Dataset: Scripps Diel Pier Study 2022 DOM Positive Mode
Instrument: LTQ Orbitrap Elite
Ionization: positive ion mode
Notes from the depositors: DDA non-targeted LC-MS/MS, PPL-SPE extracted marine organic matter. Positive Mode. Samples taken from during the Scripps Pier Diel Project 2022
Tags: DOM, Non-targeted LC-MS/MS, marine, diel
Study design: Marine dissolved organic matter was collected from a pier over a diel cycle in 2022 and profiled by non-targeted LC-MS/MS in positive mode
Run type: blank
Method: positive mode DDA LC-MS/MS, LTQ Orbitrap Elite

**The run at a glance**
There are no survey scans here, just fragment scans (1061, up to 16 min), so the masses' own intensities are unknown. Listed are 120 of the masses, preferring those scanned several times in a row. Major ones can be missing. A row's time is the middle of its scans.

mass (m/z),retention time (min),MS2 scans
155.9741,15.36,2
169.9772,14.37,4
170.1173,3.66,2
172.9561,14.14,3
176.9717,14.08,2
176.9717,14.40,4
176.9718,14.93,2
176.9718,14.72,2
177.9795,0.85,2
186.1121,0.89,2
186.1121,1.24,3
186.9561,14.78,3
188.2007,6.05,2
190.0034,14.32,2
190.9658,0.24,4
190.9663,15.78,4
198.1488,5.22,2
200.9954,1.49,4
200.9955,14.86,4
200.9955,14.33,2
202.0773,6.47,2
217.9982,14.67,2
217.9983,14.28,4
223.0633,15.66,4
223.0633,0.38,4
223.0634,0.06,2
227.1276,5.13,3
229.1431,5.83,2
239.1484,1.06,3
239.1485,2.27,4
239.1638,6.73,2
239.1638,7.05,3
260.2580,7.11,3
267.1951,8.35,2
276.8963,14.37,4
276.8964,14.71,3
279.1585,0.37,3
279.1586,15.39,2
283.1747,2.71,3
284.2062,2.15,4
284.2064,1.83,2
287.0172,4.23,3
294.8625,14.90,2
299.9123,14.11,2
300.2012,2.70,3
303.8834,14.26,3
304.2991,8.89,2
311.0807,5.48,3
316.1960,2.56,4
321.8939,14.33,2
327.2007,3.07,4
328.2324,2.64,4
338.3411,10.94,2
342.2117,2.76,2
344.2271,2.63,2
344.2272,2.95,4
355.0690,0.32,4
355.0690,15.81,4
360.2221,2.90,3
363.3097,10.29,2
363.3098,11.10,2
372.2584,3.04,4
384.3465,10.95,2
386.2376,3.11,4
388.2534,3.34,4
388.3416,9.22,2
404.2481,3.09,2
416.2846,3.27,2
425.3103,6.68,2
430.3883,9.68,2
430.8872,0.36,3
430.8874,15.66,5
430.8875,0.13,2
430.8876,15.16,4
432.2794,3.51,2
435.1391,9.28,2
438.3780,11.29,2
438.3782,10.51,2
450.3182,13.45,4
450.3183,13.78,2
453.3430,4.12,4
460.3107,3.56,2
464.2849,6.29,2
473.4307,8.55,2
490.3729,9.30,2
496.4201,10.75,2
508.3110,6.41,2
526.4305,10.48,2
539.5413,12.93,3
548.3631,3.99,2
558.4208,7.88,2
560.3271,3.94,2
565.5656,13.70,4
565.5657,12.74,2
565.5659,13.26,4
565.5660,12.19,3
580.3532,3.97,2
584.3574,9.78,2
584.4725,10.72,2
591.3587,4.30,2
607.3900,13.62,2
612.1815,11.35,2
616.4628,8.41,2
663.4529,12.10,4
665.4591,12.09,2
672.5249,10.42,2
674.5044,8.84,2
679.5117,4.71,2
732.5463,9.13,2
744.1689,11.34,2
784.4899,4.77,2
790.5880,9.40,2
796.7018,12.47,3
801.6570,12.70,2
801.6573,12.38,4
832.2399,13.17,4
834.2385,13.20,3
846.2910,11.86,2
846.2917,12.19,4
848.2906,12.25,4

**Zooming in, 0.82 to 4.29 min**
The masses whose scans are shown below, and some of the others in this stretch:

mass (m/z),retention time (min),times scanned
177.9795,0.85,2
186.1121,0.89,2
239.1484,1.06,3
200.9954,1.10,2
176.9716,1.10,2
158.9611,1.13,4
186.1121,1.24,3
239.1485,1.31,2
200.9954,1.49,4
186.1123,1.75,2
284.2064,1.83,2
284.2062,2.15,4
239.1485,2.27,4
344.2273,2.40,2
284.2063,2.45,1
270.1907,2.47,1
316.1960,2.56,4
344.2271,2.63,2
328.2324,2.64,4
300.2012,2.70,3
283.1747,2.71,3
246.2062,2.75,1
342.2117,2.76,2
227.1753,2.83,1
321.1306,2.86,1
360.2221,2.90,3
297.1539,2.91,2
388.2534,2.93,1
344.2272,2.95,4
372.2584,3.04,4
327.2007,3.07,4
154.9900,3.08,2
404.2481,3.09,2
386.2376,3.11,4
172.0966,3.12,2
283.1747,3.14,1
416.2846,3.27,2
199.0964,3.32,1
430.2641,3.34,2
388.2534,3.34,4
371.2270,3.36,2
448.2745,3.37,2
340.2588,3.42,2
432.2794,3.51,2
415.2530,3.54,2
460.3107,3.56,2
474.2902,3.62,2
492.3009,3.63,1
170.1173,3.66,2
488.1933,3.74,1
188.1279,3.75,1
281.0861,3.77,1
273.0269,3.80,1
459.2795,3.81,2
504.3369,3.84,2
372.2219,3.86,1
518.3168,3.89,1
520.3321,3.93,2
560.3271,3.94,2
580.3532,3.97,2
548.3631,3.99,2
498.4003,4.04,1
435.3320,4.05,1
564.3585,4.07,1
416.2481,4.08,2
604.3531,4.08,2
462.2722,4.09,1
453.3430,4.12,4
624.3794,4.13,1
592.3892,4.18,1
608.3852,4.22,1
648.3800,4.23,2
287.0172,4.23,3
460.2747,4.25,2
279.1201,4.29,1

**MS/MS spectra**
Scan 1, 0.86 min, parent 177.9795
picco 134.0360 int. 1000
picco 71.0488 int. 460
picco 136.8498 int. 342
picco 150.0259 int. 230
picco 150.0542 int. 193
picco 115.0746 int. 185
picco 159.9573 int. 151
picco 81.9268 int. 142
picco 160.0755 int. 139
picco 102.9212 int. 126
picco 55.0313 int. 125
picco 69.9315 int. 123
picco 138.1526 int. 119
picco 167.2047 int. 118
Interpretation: Formula: undetermined. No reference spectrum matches.

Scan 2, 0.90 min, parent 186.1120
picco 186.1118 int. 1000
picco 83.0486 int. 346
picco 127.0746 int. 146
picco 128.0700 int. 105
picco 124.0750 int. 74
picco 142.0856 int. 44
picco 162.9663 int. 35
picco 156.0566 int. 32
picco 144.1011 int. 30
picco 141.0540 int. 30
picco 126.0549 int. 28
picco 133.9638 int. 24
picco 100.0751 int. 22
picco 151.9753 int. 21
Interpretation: Ion C9H16NO3+, likely [M+H]+ of C9H15NO3; structure open.
Candidates for C9H15NO3 [M+H]+, with the chance of each: 1-(1,4-dioxa-8-azaspiro[4.5]decan-8-yl)ethanone, CC(=O)N1CCC2(CC1)OCCO2 0.50; something else 0.50
Annotated peaks: 83.0486 = C5H7O+ (C4H9NO2 lost); 100.0751 = C5H10NO+ (C4H6O2 lost); 124.0750 = C7H10NO+ (C2H6O2 lost); 126.0549 = C6H8NO2+ (C3H8O lost); 127.0746 = C7H11O2+ (C2H5NO lost); 128.0700 = C6H10NO2+ (C3H6O lost); 141.0540 = C7H9O3+ (C2H7N lost); 142.0856 = C7H12NO2+ (C2H4O lost); 144.1011 = C7H14NO2+ (C2H2O lost); 186.1118 = C9H16NO3+ precursor

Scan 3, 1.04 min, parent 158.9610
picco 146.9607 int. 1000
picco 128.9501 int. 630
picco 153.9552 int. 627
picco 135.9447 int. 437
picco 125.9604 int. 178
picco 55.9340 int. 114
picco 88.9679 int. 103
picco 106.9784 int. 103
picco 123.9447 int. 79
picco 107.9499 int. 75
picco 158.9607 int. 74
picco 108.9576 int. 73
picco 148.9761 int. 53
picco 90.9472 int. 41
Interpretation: Likely inorganic or metal-containing ion.

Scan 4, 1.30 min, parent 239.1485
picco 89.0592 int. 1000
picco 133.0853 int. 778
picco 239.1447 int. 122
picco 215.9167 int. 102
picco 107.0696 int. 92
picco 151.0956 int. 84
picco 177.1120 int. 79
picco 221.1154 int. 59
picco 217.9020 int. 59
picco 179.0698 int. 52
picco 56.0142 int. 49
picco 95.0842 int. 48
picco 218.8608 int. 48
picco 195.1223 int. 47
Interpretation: [M+H]+ of C10H22O6; probably pentaethylene glycol, OCCOCCOCCOCCOCCO or a near isomer. Likely class: Organooxygen compounds.
Candidates for C10H22O6 [M+H]+, with the chance of each: pentaethylene glycol, OCCOCCOCCOCCOCCO 0.44; something else 0.56
Annotated peaks: 89.0592 = C4H9O2+ (C6H14O4 lost); 95.0842 = C7H11+; 107.0696 = C4H11O3+ (C6H12O3 lost); 133.0853 = C6H13O3+ (C4H10O3 lost); 151.0956 = C6H15O4+ (C4H8O2 lost); 177.1120 = C8H17O4+ (C2H6O2 lost); 195.1223 = C8H19O5+ (C2H4O lost)

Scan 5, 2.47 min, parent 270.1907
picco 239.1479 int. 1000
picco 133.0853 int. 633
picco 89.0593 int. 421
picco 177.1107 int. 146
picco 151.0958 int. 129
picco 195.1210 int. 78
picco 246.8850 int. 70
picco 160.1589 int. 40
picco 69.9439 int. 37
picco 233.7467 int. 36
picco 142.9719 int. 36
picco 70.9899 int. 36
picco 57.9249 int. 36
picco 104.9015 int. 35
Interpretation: [M+NH4]+ of C11H24O6; best candidate, uncertain: 2,5,8,11,14-Pentaoxahexadecan-16-ol, COCCOCCOCCOCCOCCO. Likely class: Organooxygen compounds.
Candidates for C11H24O6 [M+NH4]+, with the chance of each: 2,5,8,11,14-Pentaoxahexadecan-16-ol, COCCOCCOCCOCCOCCO 0.59; something else 0.41
Annotated peaks: 89.0593 = C4H9O2+; 133.0853 = C6H13O3+; 151.0958 = C6H15O4+ (C5H13NO2 lost); 177.1107 = C8H17O4+; 195.1210 = C8H19O5+ (C3H9NO lost); 239.1479 = C10H23O6+ (CH5N lost)

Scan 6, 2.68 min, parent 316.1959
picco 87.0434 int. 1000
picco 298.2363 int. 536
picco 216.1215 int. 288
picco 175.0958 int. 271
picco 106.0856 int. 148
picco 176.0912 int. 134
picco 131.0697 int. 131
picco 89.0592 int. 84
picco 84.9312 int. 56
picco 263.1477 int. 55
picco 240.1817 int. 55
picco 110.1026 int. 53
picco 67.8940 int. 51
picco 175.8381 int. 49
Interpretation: Small ions: 106.0856 C4H12NO2+, 89.0592 C4H9O2+, 87.0434 C4H7O2+. Formula: undetermined. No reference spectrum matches.

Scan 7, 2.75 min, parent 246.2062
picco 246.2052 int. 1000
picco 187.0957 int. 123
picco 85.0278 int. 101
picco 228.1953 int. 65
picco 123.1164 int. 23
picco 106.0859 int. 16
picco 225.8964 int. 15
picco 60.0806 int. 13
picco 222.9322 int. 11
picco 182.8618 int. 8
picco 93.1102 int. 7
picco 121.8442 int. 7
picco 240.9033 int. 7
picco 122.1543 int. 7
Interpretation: Precursor loses H2O to 228.1953. Small ions: 106.0859 C4H12NO2+, 60.0806 C3H10N+. Formula: undetermined. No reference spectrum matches.

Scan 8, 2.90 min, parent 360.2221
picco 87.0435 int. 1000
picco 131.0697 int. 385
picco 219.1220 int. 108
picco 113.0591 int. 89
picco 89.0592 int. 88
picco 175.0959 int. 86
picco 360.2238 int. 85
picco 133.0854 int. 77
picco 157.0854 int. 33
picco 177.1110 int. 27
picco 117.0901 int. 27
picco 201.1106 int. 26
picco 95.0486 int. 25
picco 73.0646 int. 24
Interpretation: Ion formula probably C14H34NO9+. This ion alone may not settle the call.
Annotated peaks: 87.0435 = C4H7O2+; 89.0592 = C4H9O2+; 113.0591 = C6H9O2+; 131.0697 = C6H11O3+; 133.0854 = C6H13O3+; 175.0959 = C8H15O4+; 360.2238 = C14H34NO9+ precursor

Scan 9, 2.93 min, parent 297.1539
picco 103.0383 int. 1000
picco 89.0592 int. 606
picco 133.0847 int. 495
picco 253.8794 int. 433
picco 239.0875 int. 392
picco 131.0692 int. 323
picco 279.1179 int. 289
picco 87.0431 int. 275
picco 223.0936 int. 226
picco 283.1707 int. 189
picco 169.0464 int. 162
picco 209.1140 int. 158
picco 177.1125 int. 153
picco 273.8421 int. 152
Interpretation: Ion formula probably C12H25O8+.

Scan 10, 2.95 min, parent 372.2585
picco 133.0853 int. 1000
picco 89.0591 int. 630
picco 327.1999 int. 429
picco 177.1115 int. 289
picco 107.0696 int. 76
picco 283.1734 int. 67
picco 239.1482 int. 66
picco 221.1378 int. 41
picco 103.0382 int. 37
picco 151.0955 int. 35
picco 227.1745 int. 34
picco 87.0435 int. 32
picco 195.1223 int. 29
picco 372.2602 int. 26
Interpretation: Ion C16H38NO8+, likely [M+NH4]+ of C16H34O8; structure open. Likely class: Organooxygen compounds.
Annotated peaks: 89.0591 = C4H9O2+; 107.0696 = C4H11O3+; 133.0853 = C6H13O3+; 177.1115 = C8H17O4+; 239.1482 = C10H23O6+ (C6H15NO2 lost); 283.1734 = C12H27O7+ (C4H11NO lost); 327.1999 = C14H31O8+ (C2H7N lost); 372.2602 = C16H38NO8+ precursor

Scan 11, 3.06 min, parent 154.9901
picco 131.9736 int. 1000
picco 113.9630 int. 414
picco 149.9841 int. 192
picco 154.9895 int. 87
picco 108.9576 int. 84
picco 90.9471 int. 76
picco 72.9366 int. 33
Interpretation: Likely inorganic or metal-containing ion.

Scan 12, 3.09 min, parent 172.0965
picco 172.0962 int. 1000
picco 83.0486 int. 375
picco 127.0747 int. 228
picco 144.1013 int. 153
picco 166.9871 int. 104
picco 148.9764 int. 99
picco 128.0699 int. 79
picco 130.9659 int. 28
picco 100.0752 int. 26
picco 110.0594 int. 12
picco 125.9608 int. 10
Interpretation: Ion C8H14NO3+, likely [M+H]+ of C8H13NO3; structure open.
Candidates for C8H13NO3 [M+H]+, with the chance of each: 1,4-dioxa-8-azaspiro[4.5]decane-8-carbaldehyde, O=CN1CCC2(CC1)OCCO2 0.36; 1,4-dioxa-9-azaspiro[4.5]decane-9-carbaldehyde, O=CN1CCCC2(C1)OCCO2 0.07; something else 0.57
Annotated peaks: 83.0486 = C5H7O+ (C3H7NO2 lost); 100.0752 = C5H10NO+ (C3H4O2 lost); 127.0747 = C7H11O2+ (CH3NO lost); 128.0699 = C6H10NO2+ (C2H4O lost); 144.1013 = C7H14NO2+ (CO lost); 172.0962 = C8H14NO3+ precursor

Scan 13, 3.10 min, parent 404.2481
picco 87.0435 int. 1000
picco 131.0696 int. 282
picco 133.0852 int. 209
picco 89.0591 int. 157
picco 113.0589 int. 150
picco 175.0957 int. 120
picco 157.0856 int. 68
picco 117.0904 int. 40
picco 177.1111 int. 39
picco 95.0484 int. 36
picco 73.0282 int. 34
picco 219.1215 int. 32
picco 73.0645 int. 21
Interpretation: Small ions: 133.0852 C6H13O3+, 131.0696 C6H11O3+, 113.0589 C6H9O2+, 89.0591 C4H9O2+, 87.0435 C4H7O2+. Formula: undetermined. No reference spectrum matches.

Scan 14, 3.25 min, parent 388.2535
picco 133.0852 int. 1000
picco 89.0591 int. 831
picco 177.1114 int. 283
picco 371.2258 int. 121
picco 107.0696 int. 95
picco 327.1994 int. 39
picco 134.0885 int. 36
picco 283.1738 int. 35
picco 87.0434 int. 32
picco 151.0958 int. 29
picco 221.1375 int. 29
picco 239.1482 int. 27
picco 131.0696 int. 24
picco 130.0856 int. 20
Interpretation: [M+NH4]+ of C16H34O9, probably Octaethylene glycol, OCCOCCOCCOCCOCCOCCOCCOCCO. Likely class: Organooxygen compounds.
Candidates for C16H34O9 [M+NH4]+, with the chance of each: Octaethylene glycol, OCCOCCOCCOCCOCCOCCOCCOCCO 0.90; something else 0.10
Annotated peaks: 89.0591 = C4H9O2+ from *CCOCCO; 107.0696 = C4H11O3+ from *OCCOCCO; 133.0852 = C6H13O3+ from *CCOCCOCCO; 177.1114 = C8H17O4+ from *CCOCCOCCOCCO; 371.2258 = C16H35O9+ (NH3 lost)

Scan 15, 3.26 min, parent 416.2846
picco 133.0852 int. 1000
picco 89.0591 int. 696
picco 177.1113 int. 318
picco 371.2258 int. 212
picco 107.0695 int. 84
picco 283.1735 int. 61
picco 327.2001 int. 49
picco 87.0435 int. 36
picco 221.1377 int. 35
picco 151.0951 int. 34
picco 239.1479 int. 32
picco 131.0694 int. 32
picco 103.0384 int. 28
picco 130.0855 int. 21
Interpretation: Ion C18H42NO9+, likely [M+NH4]+ of C18H38O9; structure open. Likely class: Organooxygen compounds.
Candidates for C18H38O9 [M+NH4]+, with the chance of each: 3,6,9,12,15,18,21,24-octaoxahexacosan-1-ol, CCOCCOCCOCCOCCOCCOCCOCCOCCO 0.41; something else 0.59
Annotated peaks: 89.0591 = C4H9O2+; 107.0695 = C4H11O3+; 133.0852 = C6H13O3+; 177.1113 = C8H17O4+; 283.1735 = C12H27O7+ (C6H15NO2 lost); 327.2001 = C14H31O8+ (C4H11NO lost); 371.2258 = C16H35O9+ (C2H7N lost)

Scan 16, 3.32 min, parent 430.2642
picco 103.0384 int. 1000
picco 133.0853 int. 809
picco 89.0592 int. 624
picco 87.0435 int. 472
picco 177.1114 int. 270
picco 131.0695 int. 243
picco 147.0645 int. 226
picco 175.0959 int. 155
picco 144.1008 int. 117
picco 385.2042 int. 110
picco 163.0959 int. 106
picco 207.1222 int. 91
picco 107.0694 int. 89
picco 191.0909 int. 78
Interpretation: [M+NH4]+ of C18H36O10; best candidate, uncertain: CCOC(=O)COCCOCCOCCOCCOCCOCCOCCO. Likely class: Carboxylic acids and derivatives.
Candidates for C18H36O10 [M+NH4]+, with the chance of each: CCOC(=O)COCCOCCOCCOCCOCCOCCOCCO 0.69; COC(=O)CCOCCOCCOCCOCCOCCOCCOCCO 0.05; something else 0.26
Annotated peaks: 87.0435 = C4H7O2+; 89.0592 = C4H9O2+; 103.0384 = C4H7O3+; 107.0694 = C4H11O3+; 131.0695 = C6H11O3+; 133.0853 = C6H13O3+; 147.0645 = C6H11O4+; 163.0959 = C7H15O4+; 175.0959 = C8H15O4+; 177.1114 = C8H17O4+; 191.0909 = C8H15O5+; 207.1222 = C9H19O5+; 385.2042 = C16H33O10+ (C2H7N lost)

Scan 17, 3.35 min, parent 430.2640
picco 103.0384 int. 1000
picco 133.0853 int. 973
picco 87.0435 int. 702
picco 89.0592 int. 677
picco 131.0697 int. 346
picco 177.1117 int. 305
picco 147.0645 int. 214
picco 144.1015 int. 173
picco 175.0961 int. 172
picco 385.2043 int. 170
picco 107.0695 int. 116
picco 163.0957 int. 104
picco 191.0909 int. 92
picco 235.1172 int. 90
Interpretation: [M+NH4]+ of C18H36O10; best candidate, uncertain: CCOC(=O)COCCOCCOCCOCCOCCOCCOCCO. Likely class: Carboxylic acids and derivatives.
Candidates for C18H36O10 [M+NH4]+, with the chance of each: CCOC(=O)COCCOCCOCCOCCOCCOCCOCCO 0.68; COC(=O)CCOCCOCCOCCOCCOCCOCCOCCO 0.05; something else 0.27
Annotated peaks: 87.0435 = C4H7O2+; 89.0592 = C4H9O2+; 103.0384 = C4H7O3+; 107.0695 = C4H11O3+; 131.0697 = C6H11O3+; 133.0853 = C6H13O3+; 147.0645 = C6H11O4+; 163.0957 = C7H15O4+; 175.0961 = C8H15O4+; 177.1117 = C8H17O4+; 191.0909 = C8H15O5+; 235.1172 = C10H19O6+; 385.2043 = C16H33O10+ (C2H7N lost)

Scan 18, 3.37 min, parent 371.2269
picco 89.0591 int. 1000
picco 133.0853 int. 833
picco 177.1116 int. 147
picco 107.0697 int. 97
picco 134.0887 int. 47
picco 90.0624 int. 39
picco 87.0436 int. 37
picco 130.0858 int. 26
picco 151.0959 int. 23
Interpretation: Appears at about the same time as scan 14, and the two masses fit one molecule, C16H34O9, as [M+NH4]+ there and [M+H]+ here. Best structure, with high confidence: Octaethylene glycol, OCCOCCOCCOCCOCCOCCOCCOCCO (C16H34O9, [M+H]+). Likely class: Organooxygen compounds.
Candidates for C16H34O9 [M+H]+, with the chance of each: Octaethylene glycol, OCCOCCOCCOCCOCCOCCOCCOCCO 0.92; something else 0.08
Annotated peaks: 89.0591 = C4H9O2+ from *CCOCCO; 107.0697 = C4H11O3+ from *OCCOCCO; 133.0853 = C6H13O3+ from *CCOCCOCCO; 177.1116 = C8H17O4+ from *CCOCCOCCOCCO

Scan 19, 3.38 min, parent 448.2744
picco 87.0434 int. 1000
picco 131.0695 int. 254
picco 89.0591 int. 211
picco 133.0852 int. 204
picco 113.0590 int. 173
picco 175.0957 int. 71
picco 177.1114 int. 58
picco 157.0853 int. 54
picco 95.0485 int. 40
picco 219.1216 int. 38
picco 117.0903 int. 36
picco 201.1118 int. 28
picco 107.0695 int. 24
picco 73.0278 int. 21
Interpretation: Ion formula probably C18H42NO11+.
Annotated peaks: 87.0434 = C4H7O2+; 89.0591 = C4H9O2+; 113.0590 = C6H9O2+; 131.0695 = C6H11O3+; 133.0852 = C6H13O3+; 157.0853 = C8H13O3+; 175.0957 = C8H15O4+; 177.1114 = C8H17O4+

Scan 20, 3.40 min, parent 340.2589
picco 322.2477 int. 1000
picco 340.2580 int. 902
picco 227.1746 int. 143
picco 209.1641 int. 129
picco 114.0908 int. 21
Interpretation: [M+H]+ of C18H33N3O3, probably O=C1CCCCCNC(=O)CCCCCNC(=O)CCCCCN1. Likely class: Lactams.
Candidates for C18H33N3O3 [M+H]+, with the chance of each: O=C1CCCCCNC(=O)CCCCCNC(=O)CCCCCN1 0.75; something else 0.25
Annotated peaks: 209.1641 = C12H21N2O+ (C6H13NO2 lost); 227.1746 = C12H23N2O2+ (C6H11NO lost); 322.2477 = C18H32N3O2+ (H2O lost); 340.2580 = C18H34N3O3+ precursor

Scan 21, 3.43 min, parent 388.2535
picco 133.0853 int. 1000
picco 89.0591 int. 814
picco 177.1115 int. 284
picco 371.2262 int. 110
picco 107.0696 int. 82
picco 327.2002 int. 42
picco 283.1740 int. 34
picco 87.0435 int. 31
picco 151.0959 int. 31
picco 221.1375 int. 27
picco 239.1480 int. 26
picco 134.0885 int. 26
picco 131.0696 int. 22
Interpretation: [M+NH4]+ of C16H34O9, probably Octaethylene glycol, OCCOCCOCCOCCOCCOCCOCCOCCO. Likely class: Organooxygen compounds.
Candidates for C16H34O9 [M+NH4]+, with the chance of each: Octaethylene glycol, OCCOCCOCCOCCOCCOCCOCCOCCO 0.90; something else 0.10
Annotated peaks: 89.0591 = C4H9O2+ from *CCOCCO; 107.0696 = C4H11O3+ from *OCCOCCO; 133.0853 = C6H13O3+ from *CCOCCOCCO; 177.1115 = C8H17O4+ from *CCOCCOCCOCCO; 327.2002 = C14H31O8+ from *OCCOCCOCCOCCOCCOCCOCCO; 371.2262 = C16H35O9+ (NH3 lost)

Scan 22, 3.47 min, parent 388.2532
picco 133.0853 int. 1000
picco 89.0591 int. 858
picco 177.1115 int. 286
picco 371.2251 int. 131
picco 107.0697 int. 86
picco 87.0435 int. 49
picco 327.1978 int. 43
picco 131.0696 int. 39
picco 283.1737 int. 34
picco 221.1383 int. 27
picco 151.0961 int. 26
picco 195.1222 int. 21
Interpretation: [M+NH4]+ of C16H34O9, probably Octaethylene glycol, OCCOCCOCCOCCOCCOCCOCCOCCO. Likely class: Organooxygen compounds.
Candidates for C16H34O9 [M+NH4]+, with the chance of each: Octaethylene glycol, OCCOCCOCCOCCOCCOCCOCCOCCO 0.89; something else 0.11
Annotated peaks: 87.0435 = C4H7O2+; 89.0591 = C4H9O2+ from *CCOCCO; 107.0697 = C4H11O3+ from *OCCOCCO; 133.0853 = C6H13O3+ from *CCOCCOCCO; 177.1115 = C8H17O4+ from *CCOCCOCCOCCO; 371.2251 = C16H35O9+ (NH3 lost)

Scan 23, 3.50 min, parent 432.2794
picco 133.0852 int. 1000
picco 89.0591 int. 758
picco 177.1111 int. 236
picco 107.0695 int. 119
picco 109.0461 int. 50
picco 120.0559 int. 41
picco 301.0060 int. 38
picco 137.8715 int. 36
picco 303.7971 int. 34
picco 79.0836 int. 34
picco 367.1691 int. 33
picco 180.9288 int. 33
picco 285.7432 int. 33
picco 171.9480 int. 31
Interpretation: [M+NH4]+ of C18H38O10, probably Nonaethylene glycol, OCCOCCOCCOCCOCCOCCOCCOCCOCCO. Likely class: Organooxygen compounds.
Candidates for C18H38O10 [M+NH4]+, with the chance of each: Nonaethylene glycol, OCCOCCOCCOCCOCCOCCOCCOCCOCCO 0.84; something else 0.16
Annotated peaks: 89.0591 = C4H9O2+ from *CCOCCO; 107.0695 = C4H11O3+ from *OCCOCCO; 133.0852 = C6H13O3+ from *CCOCCOCCO; 177.1111 = C8H17O4+ from *CCOCCOCCOCCO

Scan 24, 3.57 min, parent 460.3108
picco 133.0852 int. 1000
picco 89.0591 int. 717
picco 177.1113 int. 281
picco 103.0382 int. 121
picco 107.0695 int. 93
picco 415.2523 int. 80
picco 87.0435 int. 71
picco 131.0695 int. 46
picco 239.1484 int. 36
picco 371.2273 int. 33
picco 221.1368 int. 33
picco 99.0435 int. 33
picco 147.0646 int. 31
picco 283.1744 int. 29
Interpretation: [M+NH4]+ of C20H42O10; best candidate, uncertain: PEG-10EO, CCOCCOCCOCCOCCOCCOCCOCCOCCOCCO. Likely class: Organooxygen compounds.
Candidates for C20H42O10 [M+NH4]+, with the chance of each: PEG-10EO, CCOCCOCCOCCOCCOCCOCCOCCOCCOCCO 0.54; something else 0.46
Annotated peaks: 87.0435 = C4H7O2+; 89.0591 = C4H9O2+; 103.0382 = C4H7O3+; 107.0695 = C4H11O3+; 131.0695 = C6H11O3+; 133.0852 = C6H13O3+; 177.1113 = C8H17O4+; 415.2523 = C18H39O10+ (C2H7N lost)

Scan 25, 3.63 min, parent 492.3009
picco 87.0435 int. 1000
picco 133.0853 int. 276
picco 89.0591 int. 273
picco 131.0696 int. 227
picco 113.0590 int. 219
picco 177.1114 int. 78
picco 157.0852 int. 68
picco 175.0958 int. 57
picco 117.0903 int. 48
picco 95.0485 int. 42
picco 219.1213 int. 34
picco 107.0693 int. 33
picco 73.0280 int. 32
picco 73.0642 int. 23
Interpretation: [M+NH4]+ of C20H42O12; a weak lead is OCCOCCOCCOCCOCCOOCCOCCOCCOCCOCCO or something close to it. Likely class: Organooxygen compounds.
Candidates for C20H42O12 [M+NH4]+, with the chance of each: OCCOCCOCCOCCOCCOOCCOCCOCCOCCOCCO 0.20; something else 0.80
Annotated peaks: 87.0435 = C4H7O2+; 89.0591 = C4H9O2+; 95.0485 = C6H7O+; 113.0590 = C6H9O2+; 117.0903 = C6H13O2+; 131.0696 = C6H11O3+; 133.0853 = C6H13O3+; 157.0852 = C8H13O3+; 175.0958 = C8H15O4+; 177.1114 = C8H17O4+

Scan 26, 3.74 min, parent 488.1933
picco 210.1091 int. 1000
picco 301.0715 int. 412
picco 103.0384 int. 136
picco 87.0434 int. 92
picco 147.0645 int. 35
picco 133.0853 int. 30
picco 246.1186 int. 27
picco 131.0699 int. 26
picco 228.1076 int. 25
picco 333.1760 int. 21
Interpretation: Small ions: 103.0384 C4H7O3+, 87.0434 C4H7O2+. Formula: undetermined. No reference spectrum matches.

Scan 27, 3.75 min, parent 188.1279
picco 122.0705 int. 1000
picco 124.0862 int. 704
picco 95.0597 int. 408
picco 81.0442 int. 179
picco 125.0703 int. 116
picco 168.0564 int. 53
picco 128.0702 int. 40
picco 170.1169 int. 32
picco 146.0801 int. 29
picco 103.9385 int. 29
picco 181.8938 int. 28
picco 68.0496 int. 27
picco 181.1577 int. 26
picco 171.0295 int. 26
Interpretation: Formula: undetermined. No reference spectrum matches.

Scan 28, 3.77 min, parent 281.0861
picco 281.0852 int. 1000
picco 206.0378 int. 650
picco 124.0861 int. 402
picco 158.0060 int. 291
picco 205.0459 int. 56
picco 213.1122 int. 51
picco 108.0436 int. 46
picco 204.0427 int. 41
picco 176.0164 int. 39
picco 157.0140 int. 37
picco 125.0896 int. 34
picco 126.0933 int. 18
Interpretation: Small ions: 124.0861 C6H10N3+, 108.0436 C6H6NO+. Formula: undetermined. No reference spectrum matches.

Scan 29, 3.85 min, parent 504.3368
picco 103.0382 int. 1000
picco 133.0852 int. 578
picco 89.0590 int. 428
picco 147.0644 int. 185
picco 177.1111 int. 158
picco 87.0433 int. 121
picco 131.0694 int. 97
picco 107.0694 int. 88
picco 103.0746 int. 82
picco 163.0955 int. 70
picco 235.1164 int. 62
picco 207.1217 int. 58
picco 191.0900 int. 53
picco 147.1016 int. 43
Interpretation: Ion C22H50NO11+, likely [M+NH4]+ of C22H46O11; structure open. Likely class: Organooxygen compounds.
Annotated peaks: 87.0433 = C4H7O2+; 89.0590 = C4H9O2+; 103.0382 = C4H7O3+; 103.0746 = C5H11O2+; 107.0694 = C4H11O3+; 131.0694 = C6H11O3+; 133.0852 = C6H13O3+; 147.0644 = C6H11O4+; 147.1016 = C7H15O3+; 163.0955 = C7H15O4+; 177.1111 = C8H17O4+; 191.0900 = C8H15O5+; 207.1217 = C9H19O5+; 235.1164 = C10H19O6+

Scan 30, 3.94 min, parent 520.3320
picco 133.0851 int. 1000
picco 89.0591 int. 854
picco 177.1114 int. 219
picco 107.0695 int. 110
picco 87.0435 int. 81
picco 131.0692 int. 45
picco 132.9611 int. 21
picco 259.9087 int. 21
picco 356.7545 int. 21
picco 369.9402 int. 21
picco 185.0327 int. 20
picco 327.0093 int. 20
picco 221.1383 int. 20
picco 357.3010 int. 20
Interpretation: C22H46O12, seen as [M+NH4]+. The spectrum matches undecaethylene glycol, OCCOCCOCCOCCOCCOCCOCCOCCOCCOCCOCCO (MSI level 2). (Organooxygen compounds).
Annotated peaks: 87.0435 = C4H7O2+; 89.0591 = C4H9O2+ from *CCOCCO; 131.0692 = C6H11O3+; 133.0851 = C6H13O3+ from *CCOCCOCCO; 177.1114 = C8H17O4+ from *CCOCCOCCOCCO

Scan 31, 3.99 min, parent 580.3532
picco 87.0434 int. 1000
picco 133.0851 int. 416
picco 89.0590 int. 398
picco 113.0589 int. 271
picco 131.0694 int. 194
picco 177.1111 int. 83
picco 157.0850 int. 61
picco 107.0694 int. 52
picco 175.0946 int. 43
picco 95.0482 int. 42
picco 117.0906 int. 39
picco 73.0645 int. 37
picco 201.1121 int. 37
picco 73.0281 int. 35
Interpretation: Ion formula probably C24H54NO14+. Likely class: Organooxygen compounds.
Candidates for C24H50O14 [M+NH4]+, with the chance of each: OCCOCCOCCOCCOCCOCCOCCOCCOCCOCCOCCOCCOO 0.20; OCCOCCOCCOCCOCCOCCOOCCOCCOCCOCCOCCOCCO 0.04; something else 0.76
Annotated peaks: 87.0434 = C4H7O2+; 89.0590 = C4H9O2+; 95.0482 = C6H7O+; 107.0694 = C4H11O3+; 113.0589 = C6H9O2+; 131.0694 = C6H11O3+; 133.0851 = C6H13O3+; 157.0850 = C8H13O3+; 175.0946 = C8H15O4+; 177.1111 = C8H17O4+

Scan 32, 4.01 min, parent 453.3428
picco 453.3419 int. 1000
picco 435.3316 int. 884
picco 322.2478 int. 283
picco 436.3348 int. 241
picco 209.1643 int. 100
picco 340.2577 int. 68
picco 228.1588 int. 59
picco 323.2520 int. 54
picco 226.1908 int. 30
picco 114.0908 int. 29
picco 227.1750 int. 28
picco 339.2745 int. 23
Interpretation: [M+H]+ of C24H44N4O4; best candidate, uncertain: O=C1CCCCCNC(=O)CCCCCNC(=O)CCCCCNC(=O)CCCCCN1. Likely class: Lactams.
Candidates for C24H44N4O4 [M+H]+, with the chance of each: O=C1CCCCCNC(=O)CCCCCNC(=O)CCCCCNC(=O)CCCCCN1 0.65; something else 0.35
Annotated peaks: 209.1643 = C12H21N2O+; 228.1588 = C12H22NO3+; 322.2478 = C18H32N3O2+ (C6H13NO2 lost); 340.2577 = C18H34N3O3+ (C6H11NO lost); 435.3316 = C24H43N4O3+ (H2O lost); 453.3419 = C24H45N4O4+ precursor

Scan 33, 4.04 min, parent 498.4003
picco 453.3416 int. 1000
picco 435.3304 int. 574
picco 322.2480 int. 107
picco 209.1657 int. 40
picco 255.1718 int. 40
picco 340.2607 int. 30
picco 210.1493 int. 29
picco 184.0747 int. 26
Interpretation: Precursor loses C2H7N to 453.3416. Formula: undetermined. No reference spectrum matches.

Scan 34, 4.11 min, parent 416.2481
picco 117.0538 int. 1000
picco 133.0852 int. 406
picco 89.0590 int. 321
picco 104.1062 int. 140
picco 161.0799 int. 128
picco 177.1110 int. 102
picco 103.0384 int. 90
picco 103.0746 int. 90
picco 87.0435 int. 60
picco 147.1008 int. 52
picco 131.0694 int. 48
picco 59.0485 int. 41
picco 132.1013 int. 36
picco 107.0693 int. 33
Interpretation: [M+NH4]+ of C17H34O10; best candidate, uncertain: COC(=O)COCCOCCOCCOCCOCCOCCOCCO. Likely class: Carboxylic acids and derivatives.
Candidates for C17H34O10 [M+NH4]+, with the chance of each: COC(=O)COCCOCCOCCOCCOCCOCCOCCO 0.70; O=C(O)CCOCCOCCOCCOCCOCCOCCOCCO 0.04; something else 0.26
Annotated peaks: 59.0485 = C3H7O+; 87.0435 = C4H7O2+; 89.0590 = C4H9O2+; 103.0384 = C4H7O3+; 103.0746 = C5H11O2+; 117.0538 = C5H9O3+; 131.0694 = C6H11O3+; 133.0852 = C6H13O3+; 147.1008 = C7H15O3+; 161.0799 = C7H13O4+; 177.1110 = C8H17O4+

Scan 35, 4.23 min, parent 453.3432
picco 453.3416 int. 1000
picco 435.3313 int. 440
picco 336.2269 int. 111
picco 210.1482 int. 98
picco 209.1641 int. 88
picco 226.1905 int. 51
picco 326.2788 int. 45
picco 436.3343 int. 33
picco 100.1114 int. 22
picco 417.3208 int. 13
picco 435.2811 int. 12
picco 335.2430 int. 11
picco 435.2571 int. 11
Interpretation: [M+H]+ of C24H44N4O4; best candidate, uncertain: O=C1CCCCC(=O)NCCCCCCNC(=O)CCCCC(=O)NCCCCCCN1. Likely class: Lactams.
Candidates for C24H44N4O4 [M+H]+, with the chance of each: O=C1CCCCC(=O)NCCCCCCNC(=O)CCCCC(=O)NCCCCCCN1 0.65; O=C1CCCCCNC(=O)CCCCCNC(=O)CCCCCNC(=O)CCCCCN1 0.08; something else 0.27
Annotated peaks: 100.1114 = C6H14N+; 209.1641 = C12H21N2O+; 210.1482 = C12H20NO2+; 226.1905 = C12H24N3O+; 326.2788 = C18H36N3O2+ (C6H9NO2 lost); 336.2269 = C18H30N3O3+ (C6H15NO lost); 435.3313 = C24H43N4O3+ (H2O lost); 453.3416 = C24H45N4O4+ precursor

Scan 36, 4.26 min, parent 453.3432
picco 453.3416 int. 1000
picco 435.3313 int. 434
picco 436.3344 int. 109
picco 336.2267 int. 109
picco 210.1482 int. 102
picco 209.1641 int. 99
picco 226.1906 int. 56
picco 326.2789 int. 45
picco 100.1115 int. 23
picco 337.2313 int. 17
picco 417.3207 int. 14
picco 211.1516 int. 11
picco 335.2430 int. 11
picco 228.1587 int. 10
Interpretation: [M+H]+ of C24H44N4O4; best candidate, uncertain: O=C1CCCCC(=O)NCCCCCCNC(=O)CCCCC(=O)NCCCCCCN1. Likely class: Lactams.
Candidates for C24H44N4O4 [M+H]+, with the chance of each: O=C1CCCCC(=O)NCCCCCCNC(=O)CCCCC(=O)NCCCCCCN1 0.65; O=C1CCCCCNC(=O)CCCCCNC(=O)CCCCCNC(=O)CCCCCN1 0.08; something else 0.27
Annotated peaks: 100.1115 = C6H14N+; 209.1641 = C12H21N2O+; 210.1482 = C12H20NO2+; 226.1906 = C12H24N3O+; 326.2789 = C18H36N3O2+ (C6H9NO2 lost); 336.2267 = C18H30N3O3+ (C6H15NO lost); 435.3313 = C24H43N4O3+ (H2O lost); 453.3416 = C24H45N4O4+ precursor

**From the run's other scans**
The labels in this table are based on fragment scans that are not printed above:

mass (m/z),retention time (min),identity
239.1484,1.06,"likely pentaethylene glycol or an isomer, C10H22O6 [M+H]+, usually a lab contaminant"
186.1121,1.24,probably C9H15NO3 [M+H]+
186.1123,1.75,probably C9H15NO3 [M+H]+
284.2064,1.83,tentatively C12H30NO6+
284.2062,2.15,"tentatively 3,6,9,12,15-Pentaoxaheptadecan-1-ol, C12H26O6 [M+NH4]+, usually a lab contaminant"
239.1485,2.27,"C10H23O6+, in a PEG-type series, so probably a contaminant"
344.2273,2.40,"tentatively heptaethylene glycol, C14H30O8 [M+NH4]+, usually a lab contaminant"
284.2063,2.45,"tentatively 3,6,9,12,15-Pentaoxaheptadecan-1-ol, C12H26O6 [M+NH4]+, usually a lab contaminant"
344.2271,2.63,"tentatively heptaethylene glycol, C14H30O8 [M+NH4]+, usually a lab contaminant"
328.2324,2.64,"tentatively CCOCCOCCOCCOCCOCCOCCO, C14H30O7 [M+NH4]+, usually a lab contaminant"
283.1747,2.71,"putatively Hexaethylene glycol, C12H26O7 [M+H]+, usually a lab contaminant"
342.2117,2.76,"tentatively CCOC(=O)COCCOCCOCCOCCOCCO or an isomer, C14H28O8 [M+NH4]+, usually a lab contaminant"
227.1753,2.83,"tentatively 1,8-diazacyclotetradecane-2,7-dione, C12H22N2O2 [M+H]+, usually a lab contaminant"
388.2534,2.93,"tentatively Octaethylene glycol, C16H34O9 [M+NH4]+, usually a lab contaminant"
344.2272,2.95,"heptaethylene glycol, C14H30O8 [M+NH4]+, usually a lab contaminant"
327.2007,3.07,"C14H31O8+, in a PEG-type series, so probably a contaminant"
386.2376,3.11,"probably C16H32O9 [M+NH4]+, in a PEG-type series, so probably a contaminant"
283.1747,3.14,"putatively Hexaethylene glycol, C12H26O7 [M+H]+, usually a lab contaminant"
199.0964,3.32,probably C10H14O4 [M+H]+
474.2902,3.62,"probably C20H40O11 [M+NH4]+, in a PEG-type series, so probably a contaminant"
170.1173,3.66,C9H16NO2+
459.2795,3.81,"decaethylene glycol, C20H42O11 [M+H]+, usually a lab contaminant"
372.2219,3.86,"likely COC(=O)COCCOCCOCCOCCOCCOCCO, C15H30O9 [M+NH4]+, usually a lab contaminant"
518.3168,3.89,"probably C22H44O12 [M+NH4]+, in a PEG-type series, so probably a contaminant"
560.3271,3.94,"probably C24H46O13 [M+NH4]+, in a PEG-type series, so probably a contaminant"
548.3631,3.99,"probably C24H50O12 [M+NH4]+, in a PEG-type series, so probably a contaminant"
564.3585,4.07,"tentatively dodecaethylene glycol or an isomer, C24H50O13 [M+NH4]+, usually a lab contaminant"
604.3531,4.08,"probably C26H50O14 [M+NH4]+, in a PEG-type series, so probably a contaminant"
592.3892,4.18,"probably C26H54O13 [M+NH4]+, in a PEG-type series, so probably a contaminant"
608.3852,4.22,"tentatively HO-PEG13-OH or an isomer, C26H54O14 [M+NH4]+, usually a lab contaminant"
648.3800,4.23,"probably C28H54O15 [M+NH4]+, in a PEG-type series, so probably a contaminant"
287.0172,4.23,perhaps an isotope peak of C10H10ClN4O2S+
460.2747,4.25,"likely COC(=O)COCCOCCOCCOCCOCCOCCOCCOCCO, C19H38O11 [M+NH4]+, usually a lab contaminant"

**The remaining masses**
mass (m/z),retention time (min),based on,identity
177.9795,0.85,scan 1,not assigned
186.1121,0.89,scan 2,probably C9H15NO3 [M+H]+
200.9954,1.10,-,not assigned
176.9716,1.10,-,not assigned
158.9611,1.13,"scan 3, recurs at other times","probably an inorganic or metal-containing ion (perhaps background, or a peak's tail)"
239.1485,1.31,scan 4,"likely pentaethylene glycol or an isomer, C10H22O6 [M+H]+, usually a lab contaminant"
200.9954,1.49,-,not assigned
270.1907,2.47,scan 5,"tentatively 2,5,8,11,14-Pentaoxahexadecan-16-ol, C11H24O6 [M+NH4]+, usually a lab contaminant"
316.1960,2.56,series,"probably an ethoxylated polymer, in a series with steps of C2H4O"
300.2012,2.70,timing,"probably [M+NH4]+ of the molecule that gives 283.1747 (putatively Hexaethylene glycol), usually a lab contaminant"
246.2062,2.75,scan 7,not assigned
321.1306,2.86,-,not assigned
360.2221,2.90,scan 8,"tentatively C14H34NO9+, in a PEG-type series, so probably a contaminant"
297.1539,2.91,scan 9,tentatively C12H25O8+
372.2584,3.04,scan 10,"probably C16H34O8 [M+NH4]+, in a PEG-type series, so probably a contaminant"
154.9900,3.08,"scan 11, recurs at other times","probably an inorganic or metal-containing ion (perhaps background, or a peak's tail)"
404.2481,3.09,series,"probably an ethoxylated polymer, in a series with steps of C2H4O"
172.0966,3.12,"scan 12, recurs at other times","probably C8H13NO3 [M+H]+ (perhaps background, or a peak's tail)"
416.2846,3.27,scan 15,"probably C18H38O9 [M+NH4]+, in a PEG-type series, so probably a contaminant"
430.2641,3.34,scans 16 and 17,"tentatively CCOC(=O)COCCOCCOCCOCCOCCOCCOCCO, C18H36O10 [M+NH4]+, usually a lab contaminant"
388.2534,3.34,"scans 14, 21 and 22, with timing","probably [M+NH4]+ of the molecule that gives 371.2270 (Octaethylene glycol), usually a lab contaminant"
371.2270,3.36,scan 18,"Octaethylene glycol, C16H34O9 [M+H]+, usually a lab contaminant"
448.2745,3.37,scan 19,"tentatively C18H42NO11+, in a PEG-type series, so probably a contaminant"
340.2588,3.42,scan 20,"likely O=C1CCCCCNC(=O)CCCCCNC(=O)CCCCCN1, C18H33N3O3 [M+H]+, usually a lab contaminant"
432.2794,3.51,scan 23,"likely Nonaethylene glycol, C18H38O10 [M+NH4]+, usually a lab contaminant"
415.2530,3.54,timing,"probably [M+H]+ of the molecule that gives 432.2794 (likely Nonaethylene glycol), usually a lab contaminant"
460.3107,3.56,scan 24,"tentatively PEG-10EO, C20H42O10 [M+NH4]+, usually a lab contaminant"
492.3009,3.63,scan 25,"tentatively OCCOCCOCCOCCOCCOOCCOCCOCCOCCOCCO or an isomer, C20H42O12 [M+NH4]+, usually a lab contaminant"
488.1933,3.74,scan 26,not assigned
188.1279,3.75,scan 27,not assigned
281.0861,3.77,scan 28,not assigned
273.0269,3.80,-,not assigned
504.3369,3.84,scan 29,"probably C22H46O11 [M+NH4]+, in a PEG-type series, so probably a contaminant"
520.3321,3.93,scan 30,"putatively undecaethylene glycol, C22H46O12 [M+NH4]+, usually a lab contaminant"
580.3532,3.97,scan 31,tentatively C24H54NO14+
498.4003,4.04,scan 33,not assigned
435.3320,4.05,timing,"probably [M+H-H2O]+ of the molecule that gives 453.3430 (tentatively O=C1CCCCCNC(=O)CCCCCNC(=O)CCCCCNC(=O)CCCCCN1), usually a lab contaminant"
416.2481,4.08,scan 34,"tentatively COC(=O)COCCOCCOCCOCCOCCOCCOCCO, C17H34O10 [M+NH4]+, usually a lab contaminant"
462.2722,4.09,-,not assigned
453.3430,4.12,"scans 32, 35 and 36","tentatively O=C1CCCCCNC(=O)CCCCCNC(=O)CCCCCNC(=O)CCCCCN1, C24H44N4O4 [M+H]+, usually a lab contaminant"
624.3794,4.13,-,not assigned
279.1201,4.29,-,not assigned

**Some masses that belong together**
- At 2.71 min, 2 masses probably come from one molecule, putatively Hexaethylene glycol (C12H26O7), usually a lab contaminant: 283.1747 [M+H]+ and 300.2012 [M+NH4]+.
- At 3.36 min, 2 masses probably come from one molecule, Octaethylene glycol (C16H34O9), usually a lab contaminant: 371.2270 [M+H]+ and 388.2534 [M+NH4]+.
- At 3.51 min, 2 masses probably come from one molecule, likely Nonaethylene glycol (C18H38O10), usually a lab contaminant: 432.2794 [M+NH4]+ and 415.2530 [M+H]+.
- At 4.12 min, 2 masses probably come from one molecule, tentatively O=C1CCCCCNC(=O)CCCCCNC(=O)CCCCCNC(=O)CCCCCN1 (C24H44N4O4), usually a lab contaminant: 453.3430 [M+H]+ and 435.3320 [M+H-H2O]+.